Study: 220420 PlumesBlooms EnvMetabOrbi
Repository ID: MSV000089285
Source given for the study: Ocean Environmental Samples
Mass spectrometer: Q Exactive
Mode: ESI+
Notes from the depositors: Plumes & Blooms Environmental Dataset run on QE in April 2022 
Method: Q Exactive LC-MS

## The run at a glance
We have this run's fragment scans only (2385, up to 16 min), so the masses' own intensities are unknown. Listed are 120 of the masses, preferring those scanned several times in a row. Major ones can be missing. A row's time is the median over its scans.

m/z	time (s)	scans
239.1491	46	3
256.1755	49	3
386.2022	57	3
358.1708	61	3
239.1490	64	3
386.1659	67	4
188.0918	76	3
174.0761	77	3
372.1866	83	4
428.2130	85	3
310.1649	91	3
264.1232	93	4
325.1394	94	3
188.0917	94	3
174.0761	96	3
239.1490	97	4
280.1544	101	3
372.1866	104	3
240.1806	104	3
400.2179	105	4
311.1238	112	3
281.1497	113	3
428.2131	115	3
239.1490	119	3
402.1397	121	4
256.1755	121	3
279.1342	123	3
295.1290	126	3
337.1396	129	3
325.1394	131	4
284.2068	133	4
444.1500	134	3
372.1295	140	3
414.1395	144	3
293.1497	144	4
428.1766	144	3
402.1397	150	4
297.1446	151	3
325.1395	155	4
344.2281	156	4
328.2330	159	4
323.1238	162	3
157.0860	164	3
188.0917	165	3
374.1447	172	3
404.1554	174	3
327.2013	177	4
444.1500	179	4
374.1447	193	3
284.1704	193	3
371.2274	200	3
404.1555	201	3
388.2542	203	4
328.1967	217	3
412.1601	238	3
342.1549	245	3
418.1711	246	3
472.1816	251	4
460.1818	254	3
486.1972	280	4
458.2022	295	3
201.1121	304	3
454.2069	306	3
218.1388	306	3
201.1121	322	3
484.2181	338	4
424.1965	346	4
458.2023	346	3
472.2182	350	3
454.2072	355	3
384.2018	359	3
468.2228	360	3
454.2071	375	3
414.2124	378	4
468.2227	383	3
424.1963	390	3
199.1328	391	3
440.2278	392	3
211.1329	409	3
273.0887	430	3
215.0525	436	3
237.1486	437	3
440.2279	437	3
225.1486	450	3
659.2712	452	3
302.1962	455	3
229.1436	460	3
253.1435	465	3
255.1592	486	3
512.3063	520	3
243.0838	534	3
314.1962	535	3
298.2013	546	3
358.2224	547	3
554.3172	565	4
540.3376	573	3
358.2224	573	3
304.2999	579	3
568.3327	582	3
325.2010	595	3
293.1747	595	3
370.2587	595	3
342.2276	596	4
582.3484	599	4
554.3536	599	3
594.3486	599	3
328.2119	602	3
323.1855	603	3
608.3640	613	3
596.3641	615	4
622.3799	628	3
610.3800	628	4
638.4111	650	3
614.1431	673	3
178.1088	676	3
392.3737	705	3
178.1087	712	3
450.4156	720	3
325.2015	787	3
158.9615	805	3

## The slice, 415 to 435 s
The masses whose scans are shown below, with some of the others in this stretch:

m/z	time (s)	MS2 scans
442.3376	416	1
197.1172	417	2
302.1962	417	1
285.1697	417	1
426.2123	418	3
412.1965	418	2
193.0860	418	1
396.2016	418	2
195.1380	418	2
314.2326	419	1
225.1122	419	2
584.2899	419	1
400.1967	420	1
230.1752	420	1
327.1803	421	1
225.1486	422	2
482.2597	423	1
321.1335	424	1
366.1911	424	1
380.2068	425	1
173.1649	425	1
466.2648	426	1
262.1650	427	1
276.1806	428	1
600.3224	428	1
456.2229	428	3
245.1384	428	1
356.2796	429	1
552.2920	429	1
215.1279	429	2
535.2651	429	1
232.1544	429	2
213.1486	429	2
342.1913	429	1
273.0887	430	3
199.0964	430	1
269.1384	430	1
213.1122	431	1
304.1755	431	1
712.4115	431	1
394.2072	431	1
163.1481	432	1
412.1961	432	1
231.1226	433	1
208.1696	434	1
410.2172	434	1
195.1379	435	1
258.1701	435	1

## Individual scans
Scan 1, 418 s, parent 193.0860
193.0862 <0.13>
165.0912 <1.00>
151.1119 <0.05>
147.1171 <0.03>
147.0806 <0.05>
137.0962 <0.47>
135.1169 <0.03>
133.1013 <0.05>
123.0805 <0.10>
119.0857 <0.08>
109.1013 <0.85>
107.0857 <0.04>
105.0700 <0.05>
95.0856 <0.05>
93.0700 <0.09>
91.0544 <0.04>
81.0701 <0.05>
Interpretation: Ion formula C11H13O3+; adduct and structure open. Estimated probability 1.00.
Annotated peaks:
m/z 193.0862 precursor
m/z 165.0912 C10H13O2+ (CO lost)
m/z 147.0806 C10H11O+ (CH2O2 lost)
m/z 137.0962 C9H13O+ (C2O2 lost)
m/z 123.0805 C8H11O+ (C3H2O2 lost)
m/z 119.0857 C9H11+ (C2H2O3 lost)
m/z 109.1013 C8H13+ (C3O3 lost)
m/z 107.0857 C8H11+ (C3H2O3 lost)
m/z 105.0700 C8H9+ (C3H4O3 lost)
m/z 95.0856 C7H11+ (C4H2O3 lost)
m/z 93.0700 C7H9+ (C4H4O3 lost)
m/z 81.0701 C6H9+ (C5H4O3 lost)

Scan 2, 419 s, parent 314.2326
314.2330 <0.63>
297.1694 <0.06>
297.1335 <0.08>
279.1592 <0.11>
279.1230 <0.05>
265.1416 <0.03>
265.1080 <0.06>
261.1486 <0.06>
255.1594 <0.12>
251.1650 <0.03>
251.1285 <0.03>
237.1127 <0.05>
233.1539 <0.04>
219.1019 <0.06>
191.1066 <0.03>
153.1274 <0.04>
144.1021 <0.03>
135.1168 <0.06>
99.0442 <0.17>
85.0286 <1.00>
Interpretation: Lipid: CAR 10:1 (C17H31NO4, [M+H]+).
Annotated peaks:
m/z 314.2330 precursor
m/z 255.1594 C14H23O4+ (C3H9N lost)
m/z 233.1539 C15H21O2+
m/z 153.1274 C10H17O+ (C7H15NO3 lost)
m/z 135.1168 C10H15+ (C7H17NO4 lost)
m/z 99.0442 C5H7O2+
m/z 85.0286 C4H5O2+

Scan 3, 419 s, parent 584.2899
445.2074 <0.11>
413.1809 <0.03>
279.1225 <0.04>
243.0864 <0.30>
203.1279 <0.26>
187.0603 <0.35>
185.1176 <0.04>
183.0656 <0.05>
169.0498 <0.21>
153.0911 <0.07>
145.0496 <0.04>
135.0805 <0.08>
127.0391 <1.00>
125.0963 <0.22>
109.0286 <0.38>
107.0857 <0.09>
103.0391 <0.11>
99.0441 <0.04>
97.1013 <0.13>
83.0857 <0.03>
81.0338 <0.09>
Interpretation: By mass alone: 169.0498 C8H9O4+, 153.0911 C9H13O2+, 135.0805 C9H11O+, 127.0391 C6H7O3+, 125.0963 C8H13O+, 109.0286 C6H5O2+, 107.0857 C8H11+, 103.0391 C4H7O3+, 97.1013 C7H13+, 81.0338 C5H5O+.

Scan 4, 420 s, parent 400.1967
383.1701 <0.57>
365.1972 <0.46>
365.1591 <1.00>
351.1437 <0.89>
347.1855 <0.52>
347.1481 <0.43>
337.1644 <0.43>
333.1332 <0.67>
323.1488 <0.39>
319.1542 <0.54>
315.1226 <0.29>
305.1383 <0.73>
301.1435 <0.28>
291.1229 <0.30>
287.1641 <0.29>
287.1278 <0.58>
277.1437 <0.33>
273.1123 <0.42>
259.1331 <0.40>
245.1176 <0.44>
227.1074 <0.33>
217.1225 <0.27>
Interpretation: Ion C19H30NO8+, likely [M+NH4]+ of C19H26O8; structure open. Estimated probability 0.97.
Annotated peaks:
m/z 383.1701 C19H27O8+ (NH3 lost)
m/z 365.1591 C19H25O7+ (H2O + NH3 lost)
m/z 351.1437 C18H23O7+
m/z 337.1644 C18H25O6+ (CH5NO2 lost)
m/z 333.1332 C18H21O6+
m/z 323.1488 C17H23O6+ (C2H7NO2 lost)
m/z 319.1542 C18H23O5+
m/z 315.1226 C18H19O5+
m/z 305.1383 C17H21O5+
m/z 301.1435 C18H21O4+
m/z 291.1229 C16H19O5+
m/z 287.1641 C18H23O3+
m/z 287.1278 C17H19O4+
m/z 277.1437 C16H21O4+ (C3H9NO4 lost)
m/z 273.1123 C16H17O4+
m/z 259.1331 C16H19O3+
m/z 217.1225 C14H17O2+ (C5H13NO6 lost)

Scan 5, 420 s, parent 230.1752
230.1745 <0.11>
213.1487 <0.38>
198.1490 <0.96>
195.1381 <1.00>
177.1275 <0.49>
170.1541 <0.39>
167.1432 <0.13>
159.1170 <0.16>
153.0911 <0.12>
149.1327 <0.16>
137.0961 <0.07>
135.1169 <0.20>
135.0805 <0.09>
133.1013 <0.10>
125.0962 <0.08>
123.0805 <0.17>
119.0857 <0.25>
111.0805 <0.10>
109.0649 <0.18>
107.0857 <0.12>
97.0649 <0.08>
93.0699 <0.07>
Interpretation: Ion formula C12H24NO3+; adduct and structure open. Estimated probability 1.00.
Annotated peaks:
m/z 230.1745 precursor
m/z 213.1487 C12H21O3+ (NH3 lost)
m/z 198.1490 C11H20NO2+ (CH4O lost)
m/z 195.1381 C12H19O2+ (H2O + NH3 lost)
m/z 177.1275 C12H17O+ (2 H2O + NH3 lost)
m/z 170.1541 C10H20NO+ (C2H4O2 lost)
m/z 167.1432 C11H19O+ (CH5NO2 lost)
m/z 159.1170 C12H15+
m/z 153.0911 C9H13O2+
m/z 149.1327 C11H17+
m/z 137.0961 C9H13O+
m/z 135.1169 C10H15+
m/z 135.0805 C9H11O+
m/z 133.1013 C10H13+
m/z 125.0962 C8H13O+ (C4H11NO2 lost)
m/z 123.0805 C8H11O+
m/z 119.0857 C9H11+
m/z 111.0805 C7H11O+ (C5H13NO2 lost)
m/z 109.0649 C7H9O+
m/z 107.0857 C8H11+
m/z 97.0649 C6H9O+ (C6H15NO2 lost)
m/z 93.0699 C7H9+

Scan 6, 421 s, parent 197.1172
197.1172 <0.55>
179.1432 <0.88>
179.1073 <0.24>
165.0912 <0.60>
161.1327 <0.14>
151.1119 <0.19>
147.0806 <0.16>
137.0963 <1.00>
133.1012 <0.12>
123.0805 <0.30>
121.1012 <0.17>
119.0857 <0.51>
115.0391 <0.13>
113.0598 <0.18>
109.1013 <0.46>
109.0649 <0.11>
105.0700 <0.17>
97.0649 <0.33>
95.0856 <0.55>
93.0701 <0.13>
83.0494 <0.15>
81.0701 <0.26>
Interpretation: Ion formula C11H17O3+; adduct and structure open. Estimated probability 1.00.
Annotated peaks:
m/z 197.1172 precursor
m/z 179.1073 C11H15O2+ (H2O lost)
m/z 165.0912 C10H13O2+ (CH4O lost)
m/z 151.1119 C10H15O+ (CH2O2 lost)
m/z 147.0806 C10H11O+
m/z 137.0963 C9H13O+ (C2H4O2 lost)
m/z 133.1012 C10H13+ (CH2O2 + H2O lost)
m/z 123.0805 C8H11O+ (C3H6O2 lost)
m/z 121.1012 C9H13+ (C2H4O3 lost)
m/z 119.0857 C9H11+ (C2H6O3 lost)
m/z 115.0391 C5H7O3+ (C6H10 lost)
m/z 113.0598 C6H9O2+ (C5H8O lost)
m/z 109.1013 C8H13+ (C3H4O3 lost)
m/z 109.0649 C7H9O+ (C4H8O2 lost)
m/z 105.0700 C8H9+ (C3H8O3 lost)
m/z 97.0649 C6H9O+ (C5H8O2 lost)
m/z 95.0856 C7H11+ (C4H6O3 lost)
m/z 93.0701 C7H9+ (C4H8O3 lost)
m/z 83.0494 C5H7O+ (C6H10O2 lost)
m/z 81.0701 C6H9+ (C5H8O3 lost)

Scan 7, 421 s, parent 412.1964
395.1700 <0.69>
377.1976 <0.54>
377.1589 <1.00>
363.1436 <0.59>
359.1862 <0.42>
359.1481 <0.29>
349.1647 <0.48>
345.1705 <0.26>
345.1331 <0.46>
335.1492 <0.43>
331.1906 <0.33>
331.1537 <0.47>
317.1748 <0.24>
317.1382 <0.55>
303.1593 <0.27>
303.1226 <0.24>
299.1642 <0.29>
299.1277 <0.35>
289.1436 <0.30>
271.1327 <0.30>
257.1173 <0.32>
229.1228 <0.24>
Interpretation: Ion C20H30NO8+, likely [M+NH4]+ of C20H26O8; structure open. Estimated probability 0.98.
Annotated peaks:
m/z 395.1700 C20H27O8+ (NH3 lost)
m/z 377.1589 C20H25O7+ (H2O + NH3 lost)
m/z 363.1436 C19H23O7+
m/z 349.1647 C19H25O6+ (CH5NO2 lost)
m/z 345.1331 C19H21O6+
m/z 335.1492 C18H23O6+ (C2H7NO2 lost)
m/z 331.1537 C19H23O5+
m/z 317.1748 C19H25O4+ (CH5NO4 lost)
m/z 317.1382 C18H21O5+
m/z 303.1593 C18H23O4+ (C2H7NO4 lost)
m/z 303.1226 C17H19O5+
m/z 299.1642 C19H23O3+
m/z 299.1277 C18H19O4+
m/z 289.1436 C17H21O4+ (C3H9NO4 lost)
m/z 271.1327 C17H19O3+
m/z 229.1228 C15H17O2+ (C5H13NO6 lost)

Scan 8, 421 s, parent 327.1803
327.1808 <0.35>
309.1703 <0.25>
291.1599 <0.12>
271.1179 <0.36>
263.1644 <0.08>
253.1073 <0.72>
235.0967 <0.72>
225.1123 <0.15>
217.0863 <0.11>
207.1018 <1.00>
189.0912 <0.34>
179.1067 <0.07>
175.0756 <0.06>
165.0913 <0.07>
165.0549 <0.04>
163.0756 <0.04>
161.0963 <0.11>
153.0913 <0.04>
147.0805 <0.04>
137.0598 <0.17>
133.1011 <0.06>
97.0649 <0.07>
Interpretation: Ion C17H27O6+, likely [M+H]+ of C17H26O6; structure open. Estimated probability 0.81.
Annotated peaks:
m/z 327.1808 precursor
m/z 309.1703 C17H25O5+ (H2O lost)
m/z 291.1599 C17H23O4+ (2 H2O lost)
m/z 271.1179 C13H19O6+ (C4H8 lost)
m/z 263.1644 C16H23O3+ (CH2O2 + H2O lost)
m/z 253.1073 C13H17O5+ (C4H10O lost)
m/z 225.1123 C12H17O4+ (C5H10O2 lost)
m/z 207.1018 C12H15O3+ (C5H12O3 lost)
m/z 179.1067 C11H15O2+ (C6H12O4 lost)
m/z 175.0756 C11H11O2+
m/z 165.0913 C10H13O2+ (C7H14O4 lost)
m/z 165.0549 C9H9O3+ (C8H18O3 lost)
m/z 163.0756 C10H11O2+ (C7H16O4 lost)
m/z 161.0963 C11H13O+ (C6H14O5 lost)
m/z 153.0913 C9H13O2+ (C8H14O4 lost)
m/z 147.0805 C10H11O+ (C7H16O5 lost)
m/z 137.0598 C8H9O2+ (C9H18O4 lost)
m/z 133.1011 C10H13+ (C7H14O6 lost)
m/z 97.0649 C6H9O+

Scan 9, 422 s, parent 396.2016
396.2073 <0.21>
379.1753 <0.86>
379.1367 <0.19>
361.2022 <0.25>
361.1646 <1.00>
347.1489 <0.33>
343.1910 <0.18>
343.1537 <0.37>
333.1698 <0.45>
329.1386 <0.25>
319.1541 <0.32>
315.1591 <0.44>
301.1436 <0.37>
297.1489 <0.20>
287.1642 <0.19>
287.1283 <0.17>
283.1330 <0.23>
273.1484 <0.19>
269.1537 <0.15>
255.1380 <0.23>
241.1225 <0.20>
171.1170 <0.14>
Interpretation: Ion C20H30NO7+, likely [M+NH4]+ of C20H26O7; structure open. Estimated probability 0.97.
Annotated peaks:
m/z 379.1753 C20H27O7+ (NH3 lost)
m/z 361.1646 C20H25O6+ (H2O + NH3 lost)
m/z 347.1489 C19H23O6+
m/z 343.1537 C20H23O5+ (2 H2O + NH3 lost)
m/z 333.1698 C19H25O5+ (CH5NO2 lost)
m/z 329.1386 C19H21O5+
m/z 319.1541 C18H23O5+ (C2H7NO2 lost)
m/z 315.1591 C19H23O4+
m/z 301.1436 C18H21O4+
m/z 297.1489 C19H21O3+
m/z 287.1642 C18H23O3+ (C2H7NO4 lost)
m/z 287.1283 C17H19O4+
m/z 283.1330 C18H19O3+
m/z 273.1484 C17H21O3+ (C3H9NO4 lost)
m/z 269.1537 C18H21O2+
m/z 255.1380 C17H19O2+
m/z 171.1170 C13H15+

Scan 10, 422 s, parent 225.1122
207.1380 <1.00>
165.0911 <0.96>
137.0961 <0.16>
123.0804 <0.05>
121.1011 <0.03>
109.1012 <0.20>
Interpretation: Ion C12H17O4+, likely [M+H]+ of C12H16O4; structure open. Estimated probability 0.85.
Annotated peaks:
m/z 165.0911 C10H13O2+ (C2H4O2 lost)
m/z 137.0961 C9H13O+ (C3H4O3 lost)
m/z 123.0804 C8H11O+ (C4H6O3 lost)
m/z 109.1012 C8H13+ (C4H4O4 lost)

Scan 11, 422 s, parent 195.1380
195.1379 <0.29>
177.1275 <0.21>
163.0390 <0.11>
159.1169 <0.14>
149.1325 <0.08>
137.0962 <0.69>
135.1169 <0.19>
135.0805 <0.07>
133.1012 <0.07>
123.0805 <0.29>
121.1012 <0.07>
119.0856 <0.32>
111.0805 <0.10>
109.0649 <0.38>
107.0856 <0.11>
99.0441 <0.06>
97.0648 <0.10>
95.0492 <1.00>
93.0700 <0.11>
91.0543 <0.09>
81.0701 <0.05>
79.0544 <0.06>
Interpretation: Ion formula C12H19O2+; adduct and structure open. Estimated probability 1.00.
Annotated peaks:
m/z 195.1379 precursor
m/z 177.1275 C12H17O+ (H2O lost)
m/z 159.1169 C12H15+ (2 H2O lost)
m/z 149.1325 C11H17+ (CH2O2 lost)
m/z 137.0962 C9H13O+ (C3H6O lost)
m/z 135.1169 C10H15+ (C2H4O2 lost)
m/z 135.0805 C9H11O+ (C3H8O lost)
m/z 133.1012 C10H13+ (C2H6O2 lost)
m/z 123.0805 C8H11O+ (C4H8O lost)
m/z 121.1012 C9H13+ (C3H6O2 lost)
m/z 119.0856 C9H11+ (C3H8O2 lost)
m/z 111.0805 C7H11O+ (C5H8O lost)
m/z 109.0649 C7H9O+ (C5H10O lost)
m/z 107.0856 C8H11+ (C4H8O2 lost)
m/z 99.0441 C5H7O2+ (C7H12 lost)
m/z 97.0648 C6H9O+ (C6H10O lost)
m/z 95.0492 C6H7O+ (C6H12O lost)
m/z 93.0700 C7H9+ (C5H10O2 lost)
m/z 91.0543 C7H7+ (C5H12O2 lost)
m/z 81.0701 C6H9+ (C6H10O2 lost)
m/z 79.0544 C6H7+ (C6H12O2 lost)

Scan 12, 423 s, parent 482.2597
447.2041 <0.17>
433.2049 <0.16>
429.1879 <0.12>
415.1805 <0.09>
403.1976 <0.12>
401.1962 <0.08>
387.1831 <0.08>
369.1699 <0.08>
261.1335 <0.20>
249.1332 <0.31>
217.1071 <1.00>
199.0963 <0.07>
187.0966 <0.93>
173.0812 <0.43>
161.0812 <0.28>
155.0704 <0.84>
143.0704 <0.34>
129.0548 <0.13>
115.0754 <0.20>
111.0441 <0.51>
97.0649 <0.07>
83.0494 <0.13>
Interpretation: Ion C21H40NO11+, likely [M+NH4]+ of C21H36O11; structure open. Estimated probability 0.90.
Annotated peaks:
m/z 403.1976 C19H31O9+
m/z 261.1335 C12H21O6+
m/z 249.1332 C11H21O6+
m/z 217.1071 C10H17O5+
m/z 199.0963 C10H15O4+
m/z 187.0966 C9H15O4+
m/z 173.0812 C8H13O4+
m/z 161.0812 C7H13O4+
m/z 155.0704 C8H11O3+
m/z 143.0704 C7H11O3+
m/z 129.0548 C6H9O3+
m/z 115.0754 C6H11O2+
m/z 111.0441 C6H7O2+
m/z 97.0649 C6H9O+
m/z 83.0494 C5H7O+

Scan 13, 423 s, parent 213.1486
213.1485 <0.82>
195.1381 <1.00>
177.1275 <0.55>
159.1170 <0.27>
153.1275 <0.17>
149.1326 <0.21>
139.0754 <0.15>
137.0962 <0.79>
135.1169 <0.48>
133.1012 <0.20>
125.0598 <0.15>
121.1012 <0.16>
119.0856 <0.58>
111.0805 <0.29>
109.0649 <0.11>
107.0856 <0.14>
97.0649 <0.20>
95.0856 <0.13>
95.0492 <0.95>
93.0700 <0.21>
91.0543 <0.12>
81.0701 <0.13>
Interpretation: Ion formula C12H21O3+; adduct and structure open. Estimated probability 1.00.
Annotated peaks:
m/z 213.1485 precursor
m/z 195.1381 C12H19O2+ (H2O lost)
m/z 177.1275 C12H17O+ (2 H2O lost)
m/z 159.1170 C12H15+ (3 H2O lost)
m/z 153.1275 C10H17O+ (C2H4O2 lost)
m/z 149.1326 C11H17+ (CH2O2 + H2O lost)
m/z 139.0754 C8H11O2+ (C4H10O lost)
m/z 137.0962 C9H13O+ (C3H8O2 lost)
m/z 135.1169 C10H15+ (C2H6O3 lost)
m/z 133.1012 C10H13+
m/z 125.0598 C7H9O2+ (C5H12O lost)
m/z 121.1012 C9H13+ (C3H8O3 lost)
m/z 119.0856 C9H11+
m/z 111.0805 C7H11O+ (C5H10O2 lost)
m/z 109.0649 C7H9O+ (C5H12O2 lost)
m/z 107.0856 C8H11+ (C4H10O3 lost)
m/z 97.0649 C6H9O+ (C6H12O2 lost)
m/z 95.0856 C7H11+ (C5H10O3 lost)
m/z 95.0492 C6H7O+ (C6H14O2 lost)
m/z 93.0700 C7H9+ (C5H12O3 lost)
m/z 91.0543 C7H7+
m/z 81.0701 C6H9+ (C6H12O3 lost)

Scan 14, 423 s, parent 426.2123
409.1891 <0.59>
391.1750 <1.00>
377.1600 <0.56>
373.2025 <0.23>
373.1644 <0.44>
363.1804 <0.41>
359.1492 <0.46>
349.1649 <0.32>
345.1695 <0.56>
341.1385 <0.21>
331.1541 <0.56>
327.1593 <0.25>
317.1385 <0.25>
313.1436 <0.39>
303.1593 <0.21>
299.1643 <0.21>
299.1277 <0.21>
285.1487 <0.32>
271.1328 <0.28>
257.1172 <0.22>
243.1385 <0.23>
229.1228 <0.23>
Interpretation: Ion C21H32NO8+, likely [M+NH4]+ of C21H28O8; structure open. Estimated probability 0.97.
Annotated peaks:
m/z 391.1750 C21H27O7+ (H2O + NH3 lost)
m/z 377.1600 C20H25O7+
m/z 373.1644 C21H25O6+ (2 H2O + NH3 lost)
m/z 363.1804 C20H27O6+ (CH5NO2 lost)
m/z 359.1492 C20H23O6+
m/z 349.1649 C19H25O6+ (C2H7NO2 lost)
m/z 345.1695 C20H25O5+
m/z 341.1385 C20H21O5+
m/z 331.1541 C19H23O5+
m/z 327.1593 C20H23O4+
m/z 317.1385 C18H21O5+
m/z 313.1436 C19H21O4+
m/z 303.1593 C18H23O4+ (C3H9NO4 lost)
m/z 299.1643 C19H23O3+
m/z 299.1277 C18H19O4+
m/z 285.1487 C18H21O3+
m/z 243.1385 C16H19O2+ (C5H13NO6 lost)
m/z 229.1228 C15H17O2+ (C6H15NO6 lost)

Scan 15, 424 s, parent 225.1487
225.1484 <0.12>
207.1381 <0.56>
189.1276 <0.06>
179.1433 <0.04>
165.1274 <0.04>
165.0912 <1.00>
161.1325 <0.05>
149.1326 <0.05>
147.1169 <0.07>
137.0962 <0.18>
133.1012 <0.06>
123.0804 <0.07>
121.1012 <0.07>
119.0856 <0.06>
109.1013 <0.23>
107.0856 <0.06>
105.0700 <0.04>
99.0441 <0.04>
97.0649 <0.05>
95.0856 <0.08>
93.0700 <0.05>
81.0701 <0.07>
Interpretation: Ion C13H21O3+, likely [M+H]+ of C13H20O3; structure open. Estimated probability 0.84.
Annotated peaks:
m/z 225.1484 precursor
m/z 207.1381 C13H19O2+ (H2O lost)
m/z 189.1276 C13H17O+ (2 H2O lost)
m/z 165.1274 C11H17O+ (C2H4O2 lost)
m/z 165.0912 C10H13O2+ (C3H8O lost)
m/z 161.1325 C12H17+ (CH2O2 + H2O lost)
m/z 149.1326 C11H17+ (C2H4O3 lost)
m/z 147.1169 C11H15+ (C2H6O3 lost)
m/z 137.0962 C9H13O+ (C4H8O2 lost)
m/z 133.1012 C10H13+ (C3H8O3 lost)
m/z 123.0804 C8H11O+ (C5H10O2 lost)
m/z 121.1012 C9H13+ (C4H8O3 lost)
m/z 119.0856 C9H11+ (C4H10O3 lost)
m/z 109.1013 C8H13+ (C5H8O3 lost)
m/z 107.0856 C8H11+ (C5H10O3 lost)
m/z 105.0700 C8H9+ (C5H12O3 lost)
m/z 97.0649 C6H9O+ (C7H12O2 lost)
m/z 95.0856 C7H11+ (C6H10O3 lost)
m/z 93.0700 C7H9+ (C6H12O3 lost)
m/z 81.0701 C6H9+ (C7H12O3 lost)

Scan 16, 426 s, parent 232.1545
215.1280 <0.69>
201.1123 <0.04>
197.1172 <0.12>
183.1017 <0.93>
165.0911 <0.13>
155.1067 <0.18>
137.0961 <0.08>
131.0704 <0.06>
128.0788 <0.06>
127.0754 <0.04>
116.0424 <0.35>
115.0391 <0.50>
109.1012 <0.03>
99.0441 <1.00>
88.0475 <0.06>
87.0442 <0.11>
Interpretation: Ion formula C11H22NO4+; adduct and structure open. Estimated probability 1.00. Class: Keto acids and derivatives.
Annotated peaks:
m/z 215.1280 C11H19O4+ (NH3 lost)
m/z 197.1172 C11H17O3+ (H2O + NH3 lost)
m/z 183.1017 C10H15O3+
m/z 165.0911 C10H13O2+
m/z 155.1067 C9H15O2+ (C2H7NO2 lost)
m/z 137.0961 C9H13O+
m/z 131.0704 C6H11O3+ (C5H11NO lost)
m/z 127.0754 C7H11O2+ (C4H11NO2 lost)
m/z 115.0391 C5H7O3+ (C6H15NO lost)
m/z 99.0441 C5H7O2+ (C6H15NO2 lost)
m/z 87.0442 C4H7O2+ (C7H15NO2 lost)

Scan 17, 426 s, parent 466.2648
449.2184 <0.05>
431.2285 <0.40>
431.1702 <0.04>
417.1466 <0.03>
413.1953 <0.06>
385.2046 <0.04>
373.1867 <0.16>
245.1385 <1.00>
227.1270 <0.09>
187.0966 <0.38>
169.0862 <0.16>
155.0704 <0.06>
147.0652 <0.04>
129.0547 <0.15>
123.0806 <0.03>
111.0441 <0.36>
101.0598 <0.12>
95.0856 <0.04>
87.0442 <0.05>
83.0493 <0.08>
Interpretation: Ion C21H40NO10+, likely [M+NH4]+ of C21H36O10; structure open. Estimated probability 0.94.
Annotated peaks:
m/z 431.2285 C21H35O9+ (H2O + NH3 lost)
m/z 373.1867 C18H29O8+
m/z 245.1385 C12H21O5+
m/z 227.1270 C12H19O4+
m/z 187.0966 C9H15O4+
m/z 169.0862 C9H13O3+
m/z 155.0704 C8H11O3+
m/z 129.0547 C6H9O3+
m/z 111.0441 C6H7O2+
m/z 101.0598 C5H9O2+
m/z 87.0442 C4H7O2+
m/z 83.0493 C5H7O+

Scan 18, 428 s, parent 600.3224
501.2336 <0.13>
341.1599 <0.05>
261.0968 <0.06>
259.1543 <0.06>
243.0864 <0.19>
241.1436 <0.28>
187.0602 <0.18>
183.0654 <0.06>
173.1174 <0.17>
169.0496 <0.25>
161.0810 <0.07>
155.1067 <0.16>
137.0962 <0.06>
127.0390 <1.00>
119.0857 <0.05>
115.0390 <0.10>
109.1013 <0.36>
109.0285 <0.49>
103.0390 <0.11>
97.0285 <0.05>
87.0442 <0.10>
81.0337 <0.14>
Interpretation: Ion formula probably C26H50NO14+. Estimated probability 0.54.
Annotated peaks:
m/z 501.2336 C24H37O11+
m/z 261.0968 C11H17O7+
m/z 259.1543 C13H23O5+
m/z 243.0864 C11H15O6+
m/z 241.1436 C13H21O4+
m/z 187.0602 C8H11O5+
m/z 183.0654 C9H11O4+
m/z 173.1174 C9H17O3+
m/z 169.0496 C8H9O4+
m/z 161.0810 C7H13O4+
m/z 155.1067 C9H15O2+
m/z 137.0962 C9H13O+
m/z 127.0390 C6H7O3+
m/z 119.0857 C9H11+
m/z 115.0390 C5H7O3+
m/z 109.1013 C8H13+
m/z 109.0285 C6H5O2+
m/z 103.0390 C4H7O3+
m/z 97.0285 C5H5O2+
m/z 87.0442 C4H7O2+
m/z 81.0337 C5H5O+

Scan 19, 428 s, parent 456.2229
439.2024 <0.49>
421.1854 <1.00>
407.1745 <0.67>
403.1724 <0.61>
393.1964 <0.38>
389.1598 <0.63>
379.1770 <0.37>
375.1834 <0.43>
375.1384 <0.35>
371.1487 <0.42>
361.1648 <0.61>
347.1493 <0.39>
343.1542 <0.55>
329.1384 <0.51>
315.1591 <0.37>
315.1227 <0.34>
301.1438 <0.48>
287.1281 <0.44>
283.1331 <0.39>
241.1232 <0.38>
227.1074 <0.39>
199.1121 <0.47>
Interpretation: Ion C22H34NO9+, likely [M+NH4]+ of C22H30O9; structure open. Estimated probability 0.97.
Annotated peaks:
m/z 421.1854 C22H29O8+ (H2O + NH3 lost)
m/z 389.1598 C21H25O7+
m/z 371.1487 C21H23O6+
m/z 361.1648 C20H25O6+
m/z 347.1493 C19H23O6+
m/z 343.1542 C20H23O5+
m/z 329.1384 C19H21O5+
m/z 315.1591 C19H23O4+
m/z 241.1232 C16H17O2+
m/z 227.1074 C15H15O2+
m/z 199.1121 C14H15O+

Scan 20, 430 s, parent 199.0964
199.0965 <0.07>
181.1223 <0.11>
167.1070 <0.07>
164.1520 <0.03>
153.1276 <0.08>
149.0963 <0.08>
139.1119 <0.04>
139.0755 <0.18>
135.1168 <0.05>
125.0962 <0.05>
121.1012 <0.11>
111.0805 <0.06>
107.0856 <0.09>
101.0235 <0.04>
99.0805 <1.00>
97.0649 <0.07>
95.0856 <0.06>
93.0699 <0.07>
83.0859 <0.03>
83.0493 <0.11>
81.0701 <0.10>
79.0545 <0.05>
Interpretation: Ion formula C10H15O4+; adduct and structure open. Estimated probability 0.99.
Annotated peaks:
m/z 199.0965 precursor
m/z 139.0755 C8H11O2+ (C2H4O2 lost)
m/z 125.0962 C8H13O+ (C2H2O3 lost)
m/z 121.1012 C9H13+ (CH2O4 lost)
m/z 111.0805 C7H11O+ (C3H4O3 lost)
m/z 107.0856 C8H11+ (C2H4O4 lost)
m/z 99.0805 C6H11O+ (C4H4O3 lost)
m/z 97.0649 C6H9O+ (C4H6O3 lost)
m/z 95.0856 C7H11+ (C3H4O4 lost)
m/z 93.0699 C7H9+ (C3H6O4 lost)
m/z 83.0493 C5H7O+ (C5H8O3 lost)
m/z 81.0701 C6H9+ (C4H6O4 lost)
m/z 79.0545 C6H7+ (C4H8O4 lost)

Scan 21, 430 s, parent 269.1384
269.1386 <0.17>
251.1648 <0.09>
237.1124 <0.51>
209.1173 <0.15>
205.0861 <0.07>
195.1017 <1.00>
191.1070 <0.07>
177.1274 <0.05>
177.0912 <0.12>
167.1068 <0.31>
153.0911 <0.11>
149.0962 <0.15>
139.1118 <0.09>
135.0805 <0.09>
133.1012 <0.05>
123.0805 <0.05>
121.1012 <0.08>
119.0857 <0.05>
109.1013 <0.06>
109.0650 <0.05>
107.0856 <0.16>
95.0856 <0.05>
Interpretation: Ion formula C14H21O5+; adduct and structure open. Estimated probability 1.00.
Annotated peaks:
m/z 269.1386 precursor
m/z 237.1124 C13H17O4+ (CH4O lost)
m/z 209.1173 C12H17O3+ (C2H4O2 lost)
m/z 205.0861 C12H13O3+
m/z 195.1017 C11H15O3+ (C3H6O2 lost)
m/z 191.1070 C12H15O2+ (C2H6O3 lost)
m/z 177.1274 C12H17O+ (C2H4O4 lost)
m/z 177.0912 C11H13O2+ (C3H8O3 lost)
m/z 167.1068 C10H15O2+ (C4H6O3 lost)
m/z 153.0911 C9H13O2+ (C5H8O3 lost)
m/z 149.0962 C10H13O+ (C4H8O4 lost)
m/z 139.1118 C9H15O+ (C5H6O4 lost)
m/z 135.0805 C9H11O+ (C5H10O4 lost)
m/z 133.1012 C10H13+ (C4H8O5 lost)
m/z 123.0805 C8H11O+ (C6H10O4 lost)
m/z 121.1012 C9H13+ (C5H8O5 lost)
m/z 119.0857 C9H11+ (C5H10O5 lost)
m/z 109.1013 C8H13+ (C6H8O5 lost)
m/z 109.0650 C7H9O+ (C7H12O4 lost)
m/z 107.0856 C8H11+ (C6H10O5 lost)
m/z 95.0856 C7H11+ (C7H10O5 lost)

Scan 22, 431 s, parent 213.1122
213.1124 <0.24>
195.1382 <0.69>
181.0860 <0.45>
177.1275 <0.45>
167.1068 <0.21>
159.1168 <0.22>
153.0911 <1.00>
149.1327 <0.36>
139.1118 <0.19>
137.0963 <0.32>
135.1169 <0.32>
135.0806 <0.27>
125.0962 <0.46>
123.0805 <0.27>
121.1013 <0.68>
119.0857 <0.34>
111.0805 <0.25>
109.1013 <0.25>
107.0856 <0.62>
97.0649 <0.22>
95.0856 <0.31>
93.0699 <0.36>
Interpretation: Ion formula C11H17O4+; adduct and structure open. May be an in-source fragment. Estimated probability 0.99.
Annotated peaks:
m/z 213.1124 precursor
m/z 181.0860 C10H13O3+ (CH4O lost)
m/z 167.1068 C10H15O2+ (CH2O2 lost)
m/z 153.0911 C9H13O2+ (C2H4O2 lost)
m/z 139.1118 C9H15O+ (C2H2O3 lost)
m/z 137.0963 C9H13O+ (C2H4O3 lost)
m/z 135.1169 C10H15+ (CH2O4 lost)
m/z 135.0806 C9H11O+ (C2H6O3 lost)
m/z 125.0962 C8H13O+ (C3H4O3 lost)
m/z 123.0805 C8H11O+ (C3H6O3 lost)
m/z 121.1013 C9H13+ (C2H4O4 lost)
m/z 119.0857 C9H11+ (C2H6O4 lost)
m/z 111.0805 C7H11O+ (C4H6O3 lost)
m/z 109.1013 C8H13+ (C3H4O4 lost)
m/z 107.0856 C8H11+ (C3H6O4 lost)
m/z 97.0649 C6H9O+ (C5H8O3 lost)
m/z 95.0856 C7H11+ (C4H6O4 lost)
m/z 93.0699 C7H9+ (C4H8O4 lost)

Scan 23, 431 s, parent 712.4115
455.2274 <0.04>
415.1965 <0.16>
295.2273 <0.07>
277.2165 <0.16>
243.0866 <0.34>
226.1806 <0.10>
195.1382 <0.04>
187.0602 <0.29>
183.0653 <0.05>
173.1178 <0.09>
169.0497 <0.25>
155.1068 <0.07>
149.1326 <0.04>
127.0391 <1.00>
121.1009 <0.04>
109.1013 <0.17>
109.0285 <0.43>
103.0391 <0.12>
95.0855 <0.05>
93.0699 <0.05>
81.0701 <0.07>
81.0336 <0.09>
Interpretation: Ion formula probably C33H62NO15+. Estimated probability 0.54.
Annotated peaks:
m/z 295.2273 C18H31O3+
m/z 277.2165 C18H29O2+
m/z 243.0866 C11H15O6+
m/z 226.1806 C13H24NO2+
m/z 195.1382 C12H19O2+
m/z 187.0602 C8H11O5+
m/z 183.0653 C9H11O4+
m/z 173.1178 C9H17O3+
m/z 169.0497 C8H9O4+
m/z 155.1068 C9H15O2+
m/z 149.1326 C11H17+
m/z 127.0391 C6H7O3+
m/z 109.1013 C8H13+
m/z 109.0285 C6H5O2+
m/z 103.0391 C4H7O3+
m/z 95.0855 C7H11+
m/z 93.0699 C7H9+
m/z 81.0701 C6H9+
m/z 81.0336 C5H5O+

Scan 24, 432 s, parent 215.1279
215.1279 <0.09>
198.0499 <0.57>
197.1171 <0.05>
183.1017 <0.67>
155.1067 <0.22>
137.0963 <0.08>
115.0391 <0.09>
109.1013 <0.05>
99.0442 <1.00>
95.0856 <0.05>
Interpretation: Ion C11H19O4+, likely [M+H]+ of C11H18O4; structure open. Estimated probability 0.94.
Annotated peaks:
m/z 215.1279 precursor
m/z 197.1171 C11H17O3+ (H2O lost)
m/z 183.1017 C10H15O3+ (CH4O lost)
m/z 155.1067 C9H15O2+ (C2H4O2 lost)
m/z 137.0963 C9H13O+ (C2H6O3 lost)
m/z 115.0391 C5H7O3+ (C6H12O lost)
m/z 109.1013 C8H13+ (C3H6O4 lost)
m/z 99.0442 C5H7O2+ (C6H12O2 lost)
m/z 95.0856 C7H11+ (C4H8O4 lost)

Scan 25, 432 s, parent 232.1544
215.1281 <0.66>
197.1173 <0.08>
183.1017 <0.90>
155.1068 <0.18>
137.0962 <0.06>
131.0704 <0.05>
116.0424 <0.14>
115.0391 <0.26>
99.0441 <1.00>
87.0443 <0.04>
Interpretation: Ion formula C11H22NO4+; adduct and structure open. Estimated probability 1.00. Class: Keto acids and derivatives.
Annotated peaks:
m/z 215.1281 C11H19O4+ (NH3 lost)
m/z 197.1173 C11H17O3+ (H2O + NH3 lost)
m/z 183.1017 C10H15O3+
m/z 155.1068 C9H15O2+ (C2H7NO2 lost)
m/z 137.0962 C9H13O+
m/z 131.0704 C6H11O3+ (C5H11NO lost)
m/z 115.0391 C5H7O3+ (C6H15NO lost)
m/z 99.0441 C5H7O2+ (C6H15NO2 lost)
m/z 87.0443 C4H7O2+ (C7H15NO2 lost)

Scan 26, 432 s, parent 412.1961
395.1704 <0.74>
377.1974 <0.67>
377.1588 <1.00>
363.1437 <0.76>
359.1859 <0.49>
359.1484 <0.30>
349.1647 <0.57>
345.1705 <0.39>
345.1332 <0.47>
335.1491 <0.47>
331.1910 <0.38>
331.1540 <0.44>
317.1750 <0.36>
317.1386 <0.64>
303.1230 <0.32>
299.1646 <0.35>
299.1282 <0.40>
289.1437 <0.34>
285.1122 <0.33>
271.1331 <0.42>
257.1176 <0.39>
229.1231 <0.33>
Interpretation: Ion C20H30NO8+, likely [M+NH4]+ of C20H26O8; structure open. Estimated probability 0.97.
Annotated peaks:
m/z 395.1704 C20H27O8+ (NH3 lost)
m/z 377.1588 C20H25O7+ (H2O + NH3 lost)
m/z 363.1437 C19H23O7+
m/z 359.1484 C20H23O6+ (2 H2O + NH3 lost)
m/z 349.1647 C19H25O6+ (CH5NO2 lost)
m/z 345.1332 C19H21O6+
m/z 335.1491 C18H23O6+ (C2H7NO2 lost)
m/z 331.1540 C19H23O5+
m/z 317.1750 C19H25O4+ (CH5NO4 lost)
m/z 317.1386 C18H21O5+
m/z 303.1230 C17H19O5+
m/z 299.1646 C19H23O3+
m/z 299.1282 C18H19O4+
m/z 289.1437 C17H21O4+ (C3H9NO4 lost)
m/z 285.1122 C17H17O4+
m/z 271.1331 C17H19O3+
m/z 229.1231 C15H17O2+ (C5H13NO6 lost)

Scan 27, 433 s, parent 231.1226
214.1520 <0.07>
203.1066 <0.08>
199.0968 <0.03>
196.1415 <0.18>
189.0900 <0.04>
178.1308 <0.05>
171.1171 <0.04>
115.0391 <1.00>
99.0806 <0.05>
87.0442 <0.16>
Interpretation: Ion C11H19O5+, likely [M+H]+ of C11H18O5; structure open. Estimated probability 0.72.
Annotated peaks:
m/z 115.0391 C5H7O3+ (C6H12O2 lost)
m/z 99.0806 C6H11O+ (C5H8O4 lost)
m/z 87.0442 C4H7O2+ (C7H12O3 lost)

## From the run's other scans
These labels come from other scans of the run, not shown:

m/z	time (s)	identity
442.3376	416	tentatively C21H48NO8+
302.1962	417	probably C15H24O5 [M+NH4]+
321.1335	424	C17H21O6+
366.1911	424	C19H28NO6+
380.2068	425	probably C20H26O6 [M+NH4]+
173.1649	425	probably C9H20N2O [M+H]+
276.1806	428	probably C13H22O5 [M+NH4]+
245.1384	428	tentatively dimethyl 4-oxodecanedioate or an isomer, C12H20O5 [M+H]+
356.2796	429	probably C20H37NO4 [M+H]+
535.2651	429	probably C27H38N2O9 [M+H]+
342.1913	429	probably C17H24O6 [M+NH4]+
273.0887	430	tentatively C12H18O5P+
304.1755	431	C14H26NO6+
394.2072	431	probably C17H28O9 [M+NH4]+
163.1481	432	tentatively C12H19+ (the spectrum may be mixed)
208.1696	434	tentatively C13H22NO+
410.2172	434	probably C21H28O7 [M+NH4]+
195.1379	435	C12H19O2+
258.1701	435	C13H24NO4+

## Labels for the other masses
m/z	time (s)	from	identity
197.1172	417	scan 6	C11H17O3+
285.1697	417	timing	probably [M+H]+ of the molecule that gives 302.1962 (C15H24O5)
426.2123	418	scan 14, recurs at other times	probably C21H28O8 [M+NH4]+ (perhaps background, or a peak's tail)
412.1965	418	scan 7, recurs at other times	probably C20H26O8 [M+NH4]+ (perhaps background, or a peak's tail)
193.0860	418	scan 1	C11H13O3+
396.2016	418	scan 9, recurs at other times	probably C20H26O7 [M+NH4]+ (perhaps background, or a peak's tail)
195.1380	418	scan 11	C12H19O2+
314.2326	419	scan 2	CAR 10:1, C17H31NO4 [M+H]+
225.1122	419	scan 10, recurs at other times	probably C12H16O4 [M+H]+ (perhaps background, or a peak's tail)
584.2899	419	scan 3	unknown
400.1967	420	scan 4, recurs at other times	probably C19H26O8 [M+NH4]+ (perhaps background, or a peak's tail)
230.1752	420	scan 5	C12H24NO3+
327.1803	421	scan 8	probably C17H26O6 [M+H]+
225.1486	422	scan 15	probably C13H20O3 [M+H]+
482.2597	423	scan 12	probably C21H36O11 [M+NH4]+
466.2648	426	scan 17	probably C21H36O10 [M+NH4]+
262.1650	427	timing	probably [M+NH4]+ of the molecule that gives 245.1384 (tentatively dimethyl 4-oxodecanedioate or an isomer)
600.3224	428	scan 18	tentatively C26H50NO14+
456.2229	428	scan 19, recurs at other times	probably C22H30O9 [M+NH4]+ (perhaps background, or a peak's tail)
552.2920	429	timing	probably [M+NH4]+ of the molecule that gives 535.2651 (C27H38N2O9)
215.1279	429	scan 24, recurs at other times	probably C11H18O4 [M+H]+ (perhaps background, or a peak's tail)
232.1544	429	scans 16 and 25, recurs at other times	C11H22NO4+ (perhaps background, or a peak's tail)
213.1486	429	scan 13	C12H21O3+
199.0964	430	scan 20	C10H15O4+
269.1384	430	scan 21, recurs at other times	C14H21O5+ (perhaps background, or a peak's tail)
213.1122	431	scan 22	C11H17O4+
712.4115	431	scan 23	tentatively C33H62NO15+
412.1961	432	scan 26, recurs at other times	probably C20H26O8 [M+NH4]+ (perhaps background, or a peak's tail)
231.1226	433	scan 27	probably C11H18O5 [M+H]+

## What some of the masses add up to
- At 417 s, 2 masses probably come from one molecule, C15H24O5: 302.1962 [M+NH4]+ and 285.1697 [M+H]+.
- At 428 s, 2 masses probably come from one molecule, tentatively dimethyl 4-oxodecanedioate or an isomer (C12H20O5): 245.1384 [M+H]+ and 262.1650 [M+NH4]+.
- At 429 s, 2 masses probably come from one molecule, C27H38N2O9: 535.2651 [M+H]+ and 552.2920 [M+NH4]+.